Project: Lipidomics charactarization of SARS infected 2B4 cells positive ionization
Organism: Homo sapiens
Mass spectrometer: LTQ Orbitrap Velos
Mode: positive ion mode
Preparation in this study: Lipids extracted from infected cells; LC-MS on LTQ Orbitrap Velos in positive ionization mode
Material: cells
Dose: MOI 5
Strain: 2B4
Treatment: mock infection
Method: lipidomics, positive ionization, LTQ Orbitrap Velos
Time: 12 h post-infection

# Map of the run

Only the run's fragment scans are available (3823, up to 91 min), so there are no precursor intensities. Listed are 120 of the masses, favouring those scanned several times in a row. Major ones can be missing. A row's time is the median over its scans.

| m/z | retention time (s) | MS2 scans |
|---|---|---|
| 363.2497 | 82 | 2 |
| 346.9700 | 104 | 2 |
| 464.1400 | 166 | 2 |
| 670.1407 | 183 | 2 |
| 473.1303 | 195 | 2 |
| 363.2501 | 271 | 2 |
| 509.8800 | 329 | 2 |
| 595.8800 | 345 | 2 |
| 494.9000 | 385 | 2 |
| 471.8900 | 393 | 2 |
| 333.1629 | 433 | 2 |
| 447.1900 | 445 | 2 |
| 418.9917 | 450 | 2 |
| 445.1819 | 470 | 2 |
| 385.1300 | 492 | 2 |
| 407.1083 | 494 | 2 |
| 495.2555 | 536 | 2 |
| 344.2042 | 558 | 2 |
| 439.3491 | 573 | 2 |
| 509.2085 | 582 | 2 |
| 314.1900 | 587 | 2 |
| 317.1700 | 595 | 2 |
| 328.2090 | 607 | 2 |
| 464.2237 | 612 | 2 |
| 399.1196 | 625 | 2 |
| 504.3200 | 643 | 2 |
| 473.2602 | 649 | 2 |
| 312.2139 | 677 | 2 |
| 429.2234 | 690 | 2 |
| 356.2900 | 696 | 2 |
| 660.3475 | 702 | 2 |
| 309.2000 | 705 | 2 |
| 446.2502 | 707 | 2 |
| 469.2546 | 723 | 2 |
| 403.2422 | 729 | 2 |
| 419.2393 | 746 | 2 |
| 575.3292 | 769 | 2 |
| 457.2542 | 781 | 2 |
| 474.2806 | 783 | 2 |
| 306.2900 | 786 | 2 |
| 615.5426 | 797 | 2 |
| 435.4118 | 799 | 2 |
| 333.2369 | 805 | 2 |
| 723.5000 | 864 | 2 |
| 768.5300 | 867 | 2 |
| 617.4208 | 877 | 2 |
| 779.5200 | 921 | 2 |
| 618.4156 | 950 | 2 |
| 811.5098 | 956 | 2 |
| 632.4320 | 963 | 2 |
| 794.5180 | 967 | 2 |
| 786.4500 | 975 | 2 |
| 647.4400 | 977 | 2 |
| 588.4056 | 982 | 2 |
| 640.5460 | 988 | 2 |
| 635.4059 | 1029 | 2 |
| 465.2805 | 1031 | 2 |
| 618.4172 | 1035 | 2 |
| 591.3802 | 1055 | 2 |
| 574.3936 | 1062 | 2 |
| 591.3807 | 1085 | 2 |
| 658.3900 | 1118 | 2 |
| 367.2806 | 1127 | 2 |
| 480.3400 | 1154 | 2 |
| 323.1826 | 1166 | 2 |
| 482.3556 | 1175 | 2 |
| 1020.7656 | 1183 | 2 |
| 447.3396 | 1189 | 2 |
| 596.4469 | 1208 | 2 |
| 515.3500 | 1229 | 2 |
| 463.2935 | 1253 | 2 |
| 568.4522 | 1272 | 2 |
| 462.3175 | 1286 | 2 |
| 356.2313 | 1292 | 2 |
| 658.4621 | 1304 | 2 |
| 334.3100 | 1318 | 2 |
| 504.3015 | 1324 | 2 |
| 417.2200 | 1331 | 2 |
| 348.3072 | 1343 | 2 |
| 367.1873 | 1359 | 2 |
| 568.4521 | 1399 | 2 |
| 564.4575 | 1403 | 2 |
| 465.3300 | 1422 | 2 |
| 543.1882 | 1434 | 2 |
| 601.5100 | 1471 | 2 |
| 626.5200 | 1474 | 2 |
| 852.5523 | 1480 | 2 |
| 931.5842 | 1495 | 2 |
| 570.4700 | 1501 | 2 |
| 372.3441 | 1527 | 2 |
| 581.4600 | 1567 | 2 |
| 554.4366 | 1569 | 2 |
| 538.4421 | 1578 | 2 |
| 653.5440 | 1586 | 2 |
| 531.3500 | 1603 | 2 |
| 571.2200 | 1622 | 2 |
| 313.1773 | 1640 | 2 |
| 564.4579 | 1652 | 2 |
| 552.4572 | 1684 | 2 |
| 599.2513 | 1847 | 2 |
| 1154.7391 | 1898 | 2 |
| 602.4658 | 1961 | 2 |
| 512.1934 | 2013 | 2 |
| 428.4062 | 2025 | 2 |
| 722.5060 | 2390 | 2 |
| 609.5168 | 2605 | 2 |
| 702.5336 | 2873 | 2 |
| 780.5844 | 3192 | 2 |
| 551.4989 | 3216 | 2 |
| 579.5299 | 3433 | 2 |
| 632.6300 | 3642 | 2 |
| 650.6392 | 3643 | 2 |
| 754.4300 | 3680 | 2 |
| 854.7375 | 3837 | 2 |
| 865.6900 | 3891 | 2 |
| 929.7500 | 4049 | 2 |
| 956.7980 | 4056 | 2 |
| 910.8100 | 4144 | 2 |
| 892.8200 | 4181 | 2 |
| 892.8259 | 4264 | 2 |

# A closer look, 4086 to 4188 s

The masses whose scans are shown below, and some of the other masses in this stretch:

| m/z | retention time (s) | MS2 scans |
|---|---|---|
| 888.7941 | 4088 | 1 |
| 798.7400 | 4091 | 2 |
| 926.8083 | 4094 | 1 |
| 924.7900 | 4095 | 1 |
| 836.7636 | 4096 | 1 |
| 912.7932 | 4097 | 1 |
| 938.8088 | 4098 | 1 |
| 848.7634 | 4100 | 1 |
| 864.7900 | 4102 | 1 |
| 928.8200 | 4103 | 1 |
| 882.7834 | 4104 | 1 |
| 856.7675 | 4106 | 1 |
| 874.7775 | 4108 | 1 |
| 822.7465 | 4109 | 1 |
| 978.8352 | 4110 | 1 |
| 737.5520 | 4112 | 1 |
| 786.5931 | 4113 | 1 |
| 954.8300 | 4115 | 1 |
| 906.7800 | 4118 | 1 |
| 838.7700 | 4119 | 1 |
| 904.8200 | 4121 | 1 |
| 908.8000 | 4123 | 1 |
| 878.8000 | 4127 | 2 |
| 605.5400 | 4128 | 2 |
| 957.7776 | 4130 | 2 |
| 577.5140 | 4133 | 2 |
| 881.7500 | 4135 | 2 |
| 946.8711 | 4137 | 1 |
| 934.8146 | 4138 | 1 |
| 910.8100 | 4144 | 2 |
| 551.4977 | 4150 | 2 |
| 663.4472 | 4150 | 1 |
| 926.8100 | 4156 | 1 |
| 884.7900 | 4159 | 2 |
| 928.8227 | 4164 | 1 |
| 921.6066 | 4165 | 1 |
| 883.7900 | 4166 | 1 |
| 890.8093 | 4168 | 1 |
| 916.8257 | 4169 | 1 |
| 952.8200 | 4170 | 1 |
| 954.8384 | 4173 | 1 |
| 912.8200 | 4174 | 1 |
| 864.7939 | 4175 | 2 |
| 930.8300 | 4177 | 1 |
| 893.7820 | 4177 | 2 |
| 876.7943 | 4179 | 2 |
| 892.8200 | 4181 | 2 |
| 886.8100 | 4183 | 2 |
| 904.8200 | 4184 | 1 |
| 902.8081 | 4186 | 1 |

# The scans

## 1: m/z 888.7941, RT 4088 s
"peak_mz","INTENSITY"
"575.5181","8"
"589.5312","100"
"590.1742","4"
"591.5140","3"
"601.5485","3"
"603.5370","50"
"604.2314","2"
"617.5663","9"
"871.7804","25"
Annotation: Composition C56H106NO6+; not identified further. A better scan would help confirm this.

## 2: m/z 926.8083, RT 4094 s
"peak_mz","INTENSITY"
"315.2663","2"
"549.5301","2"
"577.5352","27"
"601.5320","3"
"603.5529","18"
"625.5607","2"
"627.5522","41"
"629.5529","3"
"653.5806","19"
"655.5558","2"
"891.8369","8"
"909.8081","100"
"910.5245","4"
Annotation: Ion formula probably C59H108NO6+.
Fragment ions:
- 603.5529 C36H75O6+
- 627.5522 C38H75O6+
- 653.5806 C44H77O3+
- 909.8081 C59H107NO5+•

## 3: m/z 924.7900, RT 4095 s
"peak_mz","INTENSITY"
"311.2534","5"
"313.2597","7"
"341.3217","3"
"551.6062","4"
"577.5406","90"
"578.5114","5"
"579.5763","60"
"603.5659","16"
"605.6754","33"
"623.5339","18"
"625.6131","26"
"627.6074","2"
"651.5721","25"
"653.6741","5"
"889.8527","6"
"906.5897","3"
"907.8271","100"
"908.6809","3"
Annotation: Composition C59H106NO6+; not identified further. A better scan would help confirm this.

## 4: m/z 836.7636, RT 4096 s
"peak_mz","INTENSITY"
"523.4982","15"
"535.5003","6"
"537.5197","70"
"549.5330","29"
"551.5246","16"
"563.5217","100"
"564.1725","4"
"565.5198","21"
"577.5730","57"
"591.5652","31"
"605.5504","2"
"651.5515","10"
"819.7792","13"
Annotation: Ion formula probably C52H102NO6+.
Fragment ions:
- 537.5197 C35H69O3+
- 591.5652 C39H75O3+
- 651.5515 C40H75O6+

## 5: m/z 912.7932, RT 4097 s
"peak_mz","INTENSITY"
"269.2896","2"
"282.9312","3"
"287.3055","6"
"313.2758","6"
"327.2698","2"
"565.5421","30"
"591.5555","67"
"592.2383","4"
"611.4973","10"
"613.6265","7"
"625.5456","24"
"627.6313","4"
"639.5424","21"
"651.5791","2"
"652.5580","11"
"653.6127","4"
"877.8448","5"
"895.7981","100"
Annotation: Ion formula probably C58H106NO6+. A better scan would help confirm this.

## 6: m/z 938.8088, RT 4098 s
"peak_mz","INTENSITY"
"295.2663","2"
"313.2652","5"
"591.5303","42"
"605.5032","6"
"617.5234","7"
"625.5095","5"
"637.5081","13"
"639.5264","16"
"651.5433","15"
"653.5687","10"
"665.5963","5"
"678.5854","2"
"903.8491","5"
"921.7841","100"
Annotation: Ion formula probably C60H108NO6+.
Fragment ions:
- 591.5303 C38H71O4+
- 921.7841 C60H105O6+ loss of NH3

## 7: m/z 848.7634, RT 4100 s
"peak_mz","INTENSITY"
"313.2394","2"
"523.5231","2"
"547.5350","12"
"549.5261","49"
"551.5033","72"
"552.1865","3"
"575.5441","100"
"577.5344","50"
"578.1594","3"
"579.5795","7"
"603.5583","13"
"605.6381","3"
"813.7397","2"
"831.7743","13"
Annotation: Ion formula probably C53H102NO6+.

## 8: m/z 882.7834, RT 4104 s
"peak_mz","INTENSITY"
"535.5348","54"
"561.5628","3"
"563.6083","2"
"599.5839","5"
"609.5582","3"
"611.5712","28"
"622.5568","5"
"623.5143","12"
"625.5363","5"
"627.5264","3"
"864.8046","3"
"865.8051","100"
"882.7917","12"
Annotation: Ion formula probably C57H104NO5+. A better scan would help confirm this. Some main peaks are unassigned, so the spectrum may be mixed.

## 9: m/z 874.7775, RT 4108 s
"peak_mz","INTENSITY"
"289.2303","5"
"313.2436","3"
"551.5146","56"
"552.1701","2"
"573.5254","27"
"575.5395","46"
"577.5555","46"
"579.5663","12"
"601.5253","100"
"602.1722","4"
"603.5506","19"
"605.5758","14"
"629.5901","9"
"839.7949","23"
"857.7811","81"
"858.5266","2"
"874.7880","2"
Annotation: Ion formula probably C55H104NO6+.

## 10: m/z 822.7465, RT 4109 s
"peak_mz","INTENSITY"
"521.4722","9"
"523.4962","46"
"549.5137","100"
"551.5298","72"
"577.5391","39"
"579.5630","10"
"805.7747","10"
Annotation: Composition C51H100NO6+; not identified further. A better scan would help confirm this.

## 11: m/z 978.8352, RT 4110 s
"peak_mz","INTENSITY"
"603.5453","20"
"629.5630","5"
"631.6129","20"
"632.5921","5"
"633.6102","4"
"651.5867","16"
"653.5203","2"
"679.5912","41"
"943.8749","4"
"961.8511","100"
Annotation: Ion formula probably C63H112NO6+. A better scan would help confirm this.

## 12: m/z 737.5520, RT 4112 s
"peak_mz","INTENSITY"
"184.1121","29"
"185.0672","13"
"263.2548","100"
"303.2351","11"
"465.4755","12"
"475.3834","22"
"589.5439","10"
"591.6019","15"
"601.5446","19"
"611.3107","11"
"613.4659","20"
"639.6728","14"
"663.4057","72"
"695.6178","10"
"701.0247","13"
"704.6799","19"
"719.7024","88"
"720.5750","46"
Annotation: Ion formula probably C42H78N2O6P+. A better scan would help confirm this. Some main peaks are unassigned, so the spectrum may be mixed.

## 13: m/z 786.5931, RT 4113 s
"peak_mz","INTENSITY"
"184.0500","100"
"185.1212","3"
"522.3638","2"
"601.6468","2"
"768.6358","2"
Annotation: Ion formula probably C44H85NO8P+. Class: Glycerophospholipids.

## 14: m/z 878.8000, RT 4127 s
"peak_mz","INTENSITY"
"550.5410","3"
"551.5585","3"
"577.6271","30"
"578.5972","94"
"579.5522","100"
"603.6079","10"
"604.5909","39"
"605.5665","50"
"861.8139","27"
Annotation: Ion formula probably C55H106NO6+. What was isolated is the M+2 isotope of that ion.

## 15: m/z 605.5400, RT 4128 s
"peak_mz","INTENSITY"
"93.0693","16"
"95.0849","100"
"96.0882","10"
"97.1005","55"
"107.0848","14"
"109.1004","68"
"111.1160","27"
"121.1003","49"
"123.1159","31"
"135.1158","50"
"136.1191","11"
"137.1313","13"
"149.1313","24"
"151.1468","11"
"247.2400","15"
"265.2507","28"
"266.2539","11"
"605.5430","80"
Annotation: Small ions: 151.1468 C11H19+, 149.1313 C11H17+, 137.1313 C10H17+, 135.1158 C10H15+, 123.1159 C9H15+, 121.1003 C9H13+, 111.1160 C8H15+, 109.1004 C8H13+, 107.0848 C8H11+, 97.1005 C7H13+, 95.0849 C7H11+, 93.0693 C7H9+. Formula candidates: C34H73N2O6+ 0.29. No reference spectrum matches.

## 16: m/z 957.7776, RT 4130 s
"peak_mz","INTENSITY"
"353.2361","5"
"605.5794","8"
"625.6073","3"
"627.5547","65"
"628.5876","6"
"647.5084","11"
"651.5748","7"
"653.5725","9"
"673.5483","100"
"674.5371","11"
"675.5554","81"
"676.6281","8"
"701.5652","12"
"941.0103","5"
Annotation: Composition C61H106NaO6+; not identified further. A better scan would help confirm this.

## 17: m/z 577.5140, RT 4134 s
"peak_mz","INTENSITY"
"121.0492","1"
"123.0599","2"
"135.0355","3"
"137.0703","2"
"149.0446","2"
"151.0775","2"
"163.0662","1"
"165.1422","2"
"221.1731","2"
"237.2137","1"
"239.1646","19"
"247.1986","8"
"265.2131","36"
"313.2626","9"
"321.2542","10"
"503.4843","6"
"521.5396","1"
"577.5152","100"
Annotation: Ion formula probably C37H69O4+.

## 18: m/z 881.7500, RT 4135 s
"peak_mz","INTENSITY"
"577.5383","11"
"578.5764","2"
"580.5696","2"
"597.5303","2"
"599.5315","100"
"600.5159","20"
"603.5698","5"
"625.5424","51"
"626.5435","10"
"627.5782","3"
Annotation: Likely formula C55H102O6 ([M+Na]+, ion C55H102NaO6+). Class: Glycerolipids. A better scan would help confirm this.
Fragment ions:
- 599.5315 C38H72NaO3+

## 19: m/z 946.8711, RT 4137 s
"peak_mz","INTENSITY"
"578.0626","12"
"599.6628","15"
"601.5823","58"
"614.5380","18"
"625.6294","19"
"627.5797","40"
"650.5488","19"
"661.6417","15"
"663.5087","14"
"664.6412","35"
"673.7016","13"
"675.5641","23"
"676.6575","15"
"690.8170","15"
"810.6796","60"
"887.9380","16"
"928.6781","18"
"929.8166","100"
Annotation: Ion formula probably C60H116NO6+.

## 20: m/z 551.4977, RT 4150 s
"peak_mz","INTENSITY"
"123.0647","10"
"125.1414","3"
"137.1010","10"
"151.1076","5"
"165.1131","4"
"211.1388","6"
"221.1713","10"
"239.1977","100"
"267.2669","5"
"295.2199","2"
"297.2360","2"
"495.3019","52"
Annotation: Composition C35H67O4+; not identified further. Class: Glycerolipids. A better scan would help confirm this.
Fragment ions:
- 123.0647 C4H11O4+
- 239.1977 C15H27O2+
- 267.2669 C18H35O+

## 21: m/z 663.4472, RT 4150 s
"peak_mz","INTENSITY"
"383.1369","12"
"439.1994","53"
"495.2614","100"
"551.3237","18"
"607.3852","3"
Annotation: [M+H]+ of C42H63O4P; probably Tris(2,4-di-tert-butylphenyl)phosphate, CC(C)(C)c1ccc(OP(=O)(Oc2ccc(C(C)(C)C)cc2C(C)(C)C)Oc2ccc(C(C)(C)C)cc2C(C)(C)C)c(C(C)(C)C)c1 or a near isomer. Class: Organic phosphoric acids and derivatives.
Chance of each structure for C42H63O4P [M+H]+:
- 43% Tris(2,4-di-tert-butylphenyl)phosphate, CC(C)(C)c1ccc(OP(=O)(Oc2ccc(C(C)(C)C)cc2C(C)(C)C)Oc2ccc(C(C)(C)C)cc2C(C)(C)C)c(C(C)(C)C)c1
- 3% tris(3,5-ditert-butylphenyl) phosphate, CC(C)(C)c1cc(OP(=O)(Oc2cc(C(C)(C)C)cc(C(C)(C)C)c2)Oc2cc(C(C)(C)C)cc(C(C)(C)C)c2)cc(C(C)(C)C)c1
- 54% other
Fragment ions:
- 383.1369 C22H24O4P+
- 439.1994 C26H32O4P+
- 495.2614 C30H40O4P+
- 551.3237 C34H48O4P+

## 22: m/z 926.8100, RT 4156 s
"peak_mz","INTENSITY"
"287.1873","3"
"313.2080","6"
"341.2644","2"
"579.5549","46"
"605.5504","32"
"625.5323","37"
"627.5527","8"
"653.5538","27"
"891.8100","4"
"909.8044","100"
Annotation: Ion formula probably C59H108NO6+. Class: Glycerolipids. A better scan would help confirm this.
Fragment ions:
- 605.5504 C42H71NO+•
- 627.5527 C38H75O6+
- 909.8044 C59H107NO5+•

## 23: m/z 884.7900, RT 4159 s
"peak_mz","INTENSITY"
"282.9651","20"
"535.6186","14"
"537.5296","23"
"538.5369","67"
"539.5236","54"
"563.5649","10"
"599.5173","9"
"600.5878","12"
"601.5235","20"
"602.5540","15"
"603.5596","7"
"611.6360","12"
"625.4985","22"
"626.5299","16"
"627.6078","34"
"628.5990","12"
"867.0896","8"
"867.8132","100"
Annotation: Ion formula probably C57H104NO5+. What was isolated is the M+2 isotope of that ion.

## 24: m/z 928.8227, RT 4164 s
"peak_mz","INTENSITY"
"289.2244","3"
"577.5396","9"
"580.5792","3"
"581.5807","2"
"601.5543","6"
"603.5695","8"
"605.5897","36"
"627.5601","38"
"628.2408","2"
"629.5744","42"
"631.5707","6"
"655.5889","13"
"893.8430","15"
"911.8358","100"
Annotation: Composition C59H110NO6+; not identified further. A better scan would help confirm this.

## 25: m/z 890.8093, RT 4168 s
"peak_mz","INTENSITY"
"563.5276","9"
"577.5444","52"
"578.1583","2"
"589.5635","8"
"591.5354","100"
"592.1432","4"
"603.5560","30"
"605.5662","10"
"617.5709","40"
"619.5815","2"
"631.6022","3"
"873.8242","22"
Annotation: Ion formula probably C56H108NO6+.

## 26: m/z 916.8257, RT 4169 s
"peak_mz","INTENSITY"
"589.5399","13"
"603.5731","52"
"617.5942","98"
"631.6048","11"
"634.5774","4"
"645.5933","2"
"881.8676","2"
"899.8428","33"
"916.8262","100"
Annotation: Ion formula probably C58H110NO6+.

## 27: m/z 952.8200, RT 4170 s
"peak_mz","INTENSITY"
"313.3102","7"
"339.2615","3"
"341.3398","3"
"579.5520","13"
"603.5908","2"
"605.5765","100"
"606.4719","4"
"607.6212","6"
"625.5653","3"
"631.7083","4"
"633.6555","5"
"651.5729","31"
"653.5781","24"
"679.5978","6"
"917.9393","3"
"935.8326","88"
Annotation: Ion formula probably C61H110NO6+. A better scan would help confirm this.

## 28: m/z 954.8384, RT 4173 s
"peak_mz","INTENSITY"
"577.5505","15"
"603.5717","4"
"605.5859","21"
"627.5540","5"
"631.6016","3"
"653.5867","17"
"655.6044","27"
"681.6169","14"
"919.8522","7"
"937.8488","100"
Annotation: Ion formula probably C61H112NO6+. A better scan would help confirm this.

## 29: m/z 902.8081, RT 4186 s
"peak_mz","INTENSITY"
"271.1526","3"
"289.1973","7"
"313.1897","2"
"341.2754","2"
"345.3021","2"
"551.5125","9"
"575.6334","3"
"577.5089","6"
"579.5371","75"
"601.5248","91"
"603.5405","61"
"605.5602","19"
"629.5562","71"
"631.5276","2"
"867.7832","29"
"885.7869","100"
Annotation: Composition C57H108NO6+; not identified further. Class: Glycerolipids.
Fragment ions:
- 885.7869 C57H105O6+ loss of NH3

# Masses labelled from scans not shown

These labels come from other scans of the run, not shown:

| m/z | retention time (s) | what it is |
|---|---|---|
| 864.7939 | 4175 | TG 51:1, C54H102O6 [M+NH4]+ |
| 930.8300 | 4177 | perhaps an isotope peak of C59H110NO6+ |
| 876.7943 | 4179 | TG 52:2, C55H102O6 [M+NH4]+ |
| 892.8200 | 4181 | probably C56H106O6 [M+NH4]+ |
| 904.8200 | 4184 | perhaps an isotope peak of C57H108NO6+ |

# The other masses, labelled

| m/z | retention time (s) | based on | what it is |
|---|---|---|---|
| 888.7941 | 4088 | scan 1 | probably C56H106NO6+ |
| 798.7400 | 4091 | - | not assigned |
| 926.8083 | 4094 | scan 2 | tentatively C59H108NO6+ |
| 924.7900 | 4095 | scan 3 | probably C59H106NO6+ |
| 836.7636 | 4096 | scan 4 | tentatively C52H102NO6+ |
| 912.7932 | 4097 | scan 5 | tentatively C58H106NO6+ |
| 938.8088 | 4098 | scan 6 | tentatively C60H108NO6+ |
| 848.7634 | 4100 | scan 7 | tentatively C53H102NO6+ |
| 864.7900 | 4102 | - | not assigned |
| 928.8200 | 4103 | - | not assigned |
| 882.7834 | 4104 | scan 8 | tentatively C57H104NO5+ (the spectrum may be mixed) |
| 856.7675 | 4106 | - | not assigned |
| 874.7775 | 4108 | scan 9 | tentatively C55H104NO6+ |
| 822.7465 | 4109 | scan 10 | probably C51H100NO6+ |
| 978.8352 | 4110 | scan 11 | tentatively C63H112NO6+ |
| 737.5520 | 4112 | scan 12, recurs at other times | tentatively C42H78N2O6P+ (the spectrum may be mixed) (perhaps background, or a peak's tail) |
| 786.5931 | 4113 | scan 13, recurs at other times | tentatively C44H85NO8P+ (perhaps background, or a peak's tail) |
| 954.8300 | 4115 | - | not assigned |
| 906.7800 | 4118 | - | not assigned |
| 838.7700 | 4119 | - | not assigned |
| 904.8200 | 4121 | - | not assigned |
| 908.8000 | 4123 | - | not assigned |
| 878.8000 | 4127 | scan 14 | perhaps an isotope peak of C55H106NO6+ |
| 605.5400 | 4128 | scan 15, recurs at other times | not assigned (perhaps background, or a peak's tail) |
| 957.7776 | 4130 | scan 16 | probably C61H106NaO6+ |
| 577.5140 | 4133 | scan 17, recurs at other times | tentatively C37H69O4+ (perhaps background, or a peak's tail) |
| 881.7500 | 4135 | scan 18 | probably C55H102O6 [M+Na]+ |
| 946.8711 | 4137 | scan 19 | tentatively C60H116NO6+ |
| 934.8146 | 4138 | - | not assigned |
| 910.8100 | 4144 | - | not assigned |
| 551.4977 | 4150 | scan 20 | probably C35H67O4+ |
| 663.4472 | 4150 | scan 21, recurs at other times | likely Tris(2,4-di-tert-butylphenyl)phosphate or an isomer, C42H63O4P [M+H]+, usually a lab contaminant (perhaps background, or a peak's tail) |
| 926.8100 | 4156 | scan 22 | tentatively C59H108NO6+ |
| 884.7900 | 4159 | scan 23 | perhaps an isotope peak of C57H104NO5+ |
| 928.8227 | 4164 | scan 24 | probably C59H110NO6+ |
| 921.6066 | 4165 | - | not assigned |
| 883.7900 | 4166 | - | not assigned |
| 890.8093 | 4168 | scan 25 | tentatively C56H108NO6+ |
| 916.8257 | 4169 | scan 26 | tentatively C58H110NO6+ |
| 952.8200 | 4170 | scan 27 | tentatively C61H110NO6+ |
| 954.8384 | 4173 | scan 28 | tentatively C61H112NO6+ |
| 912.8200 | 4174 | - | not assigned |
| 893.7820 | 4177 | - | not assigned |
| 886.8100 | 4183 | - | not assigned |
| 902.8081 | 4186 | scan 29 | C57H108NO6+ |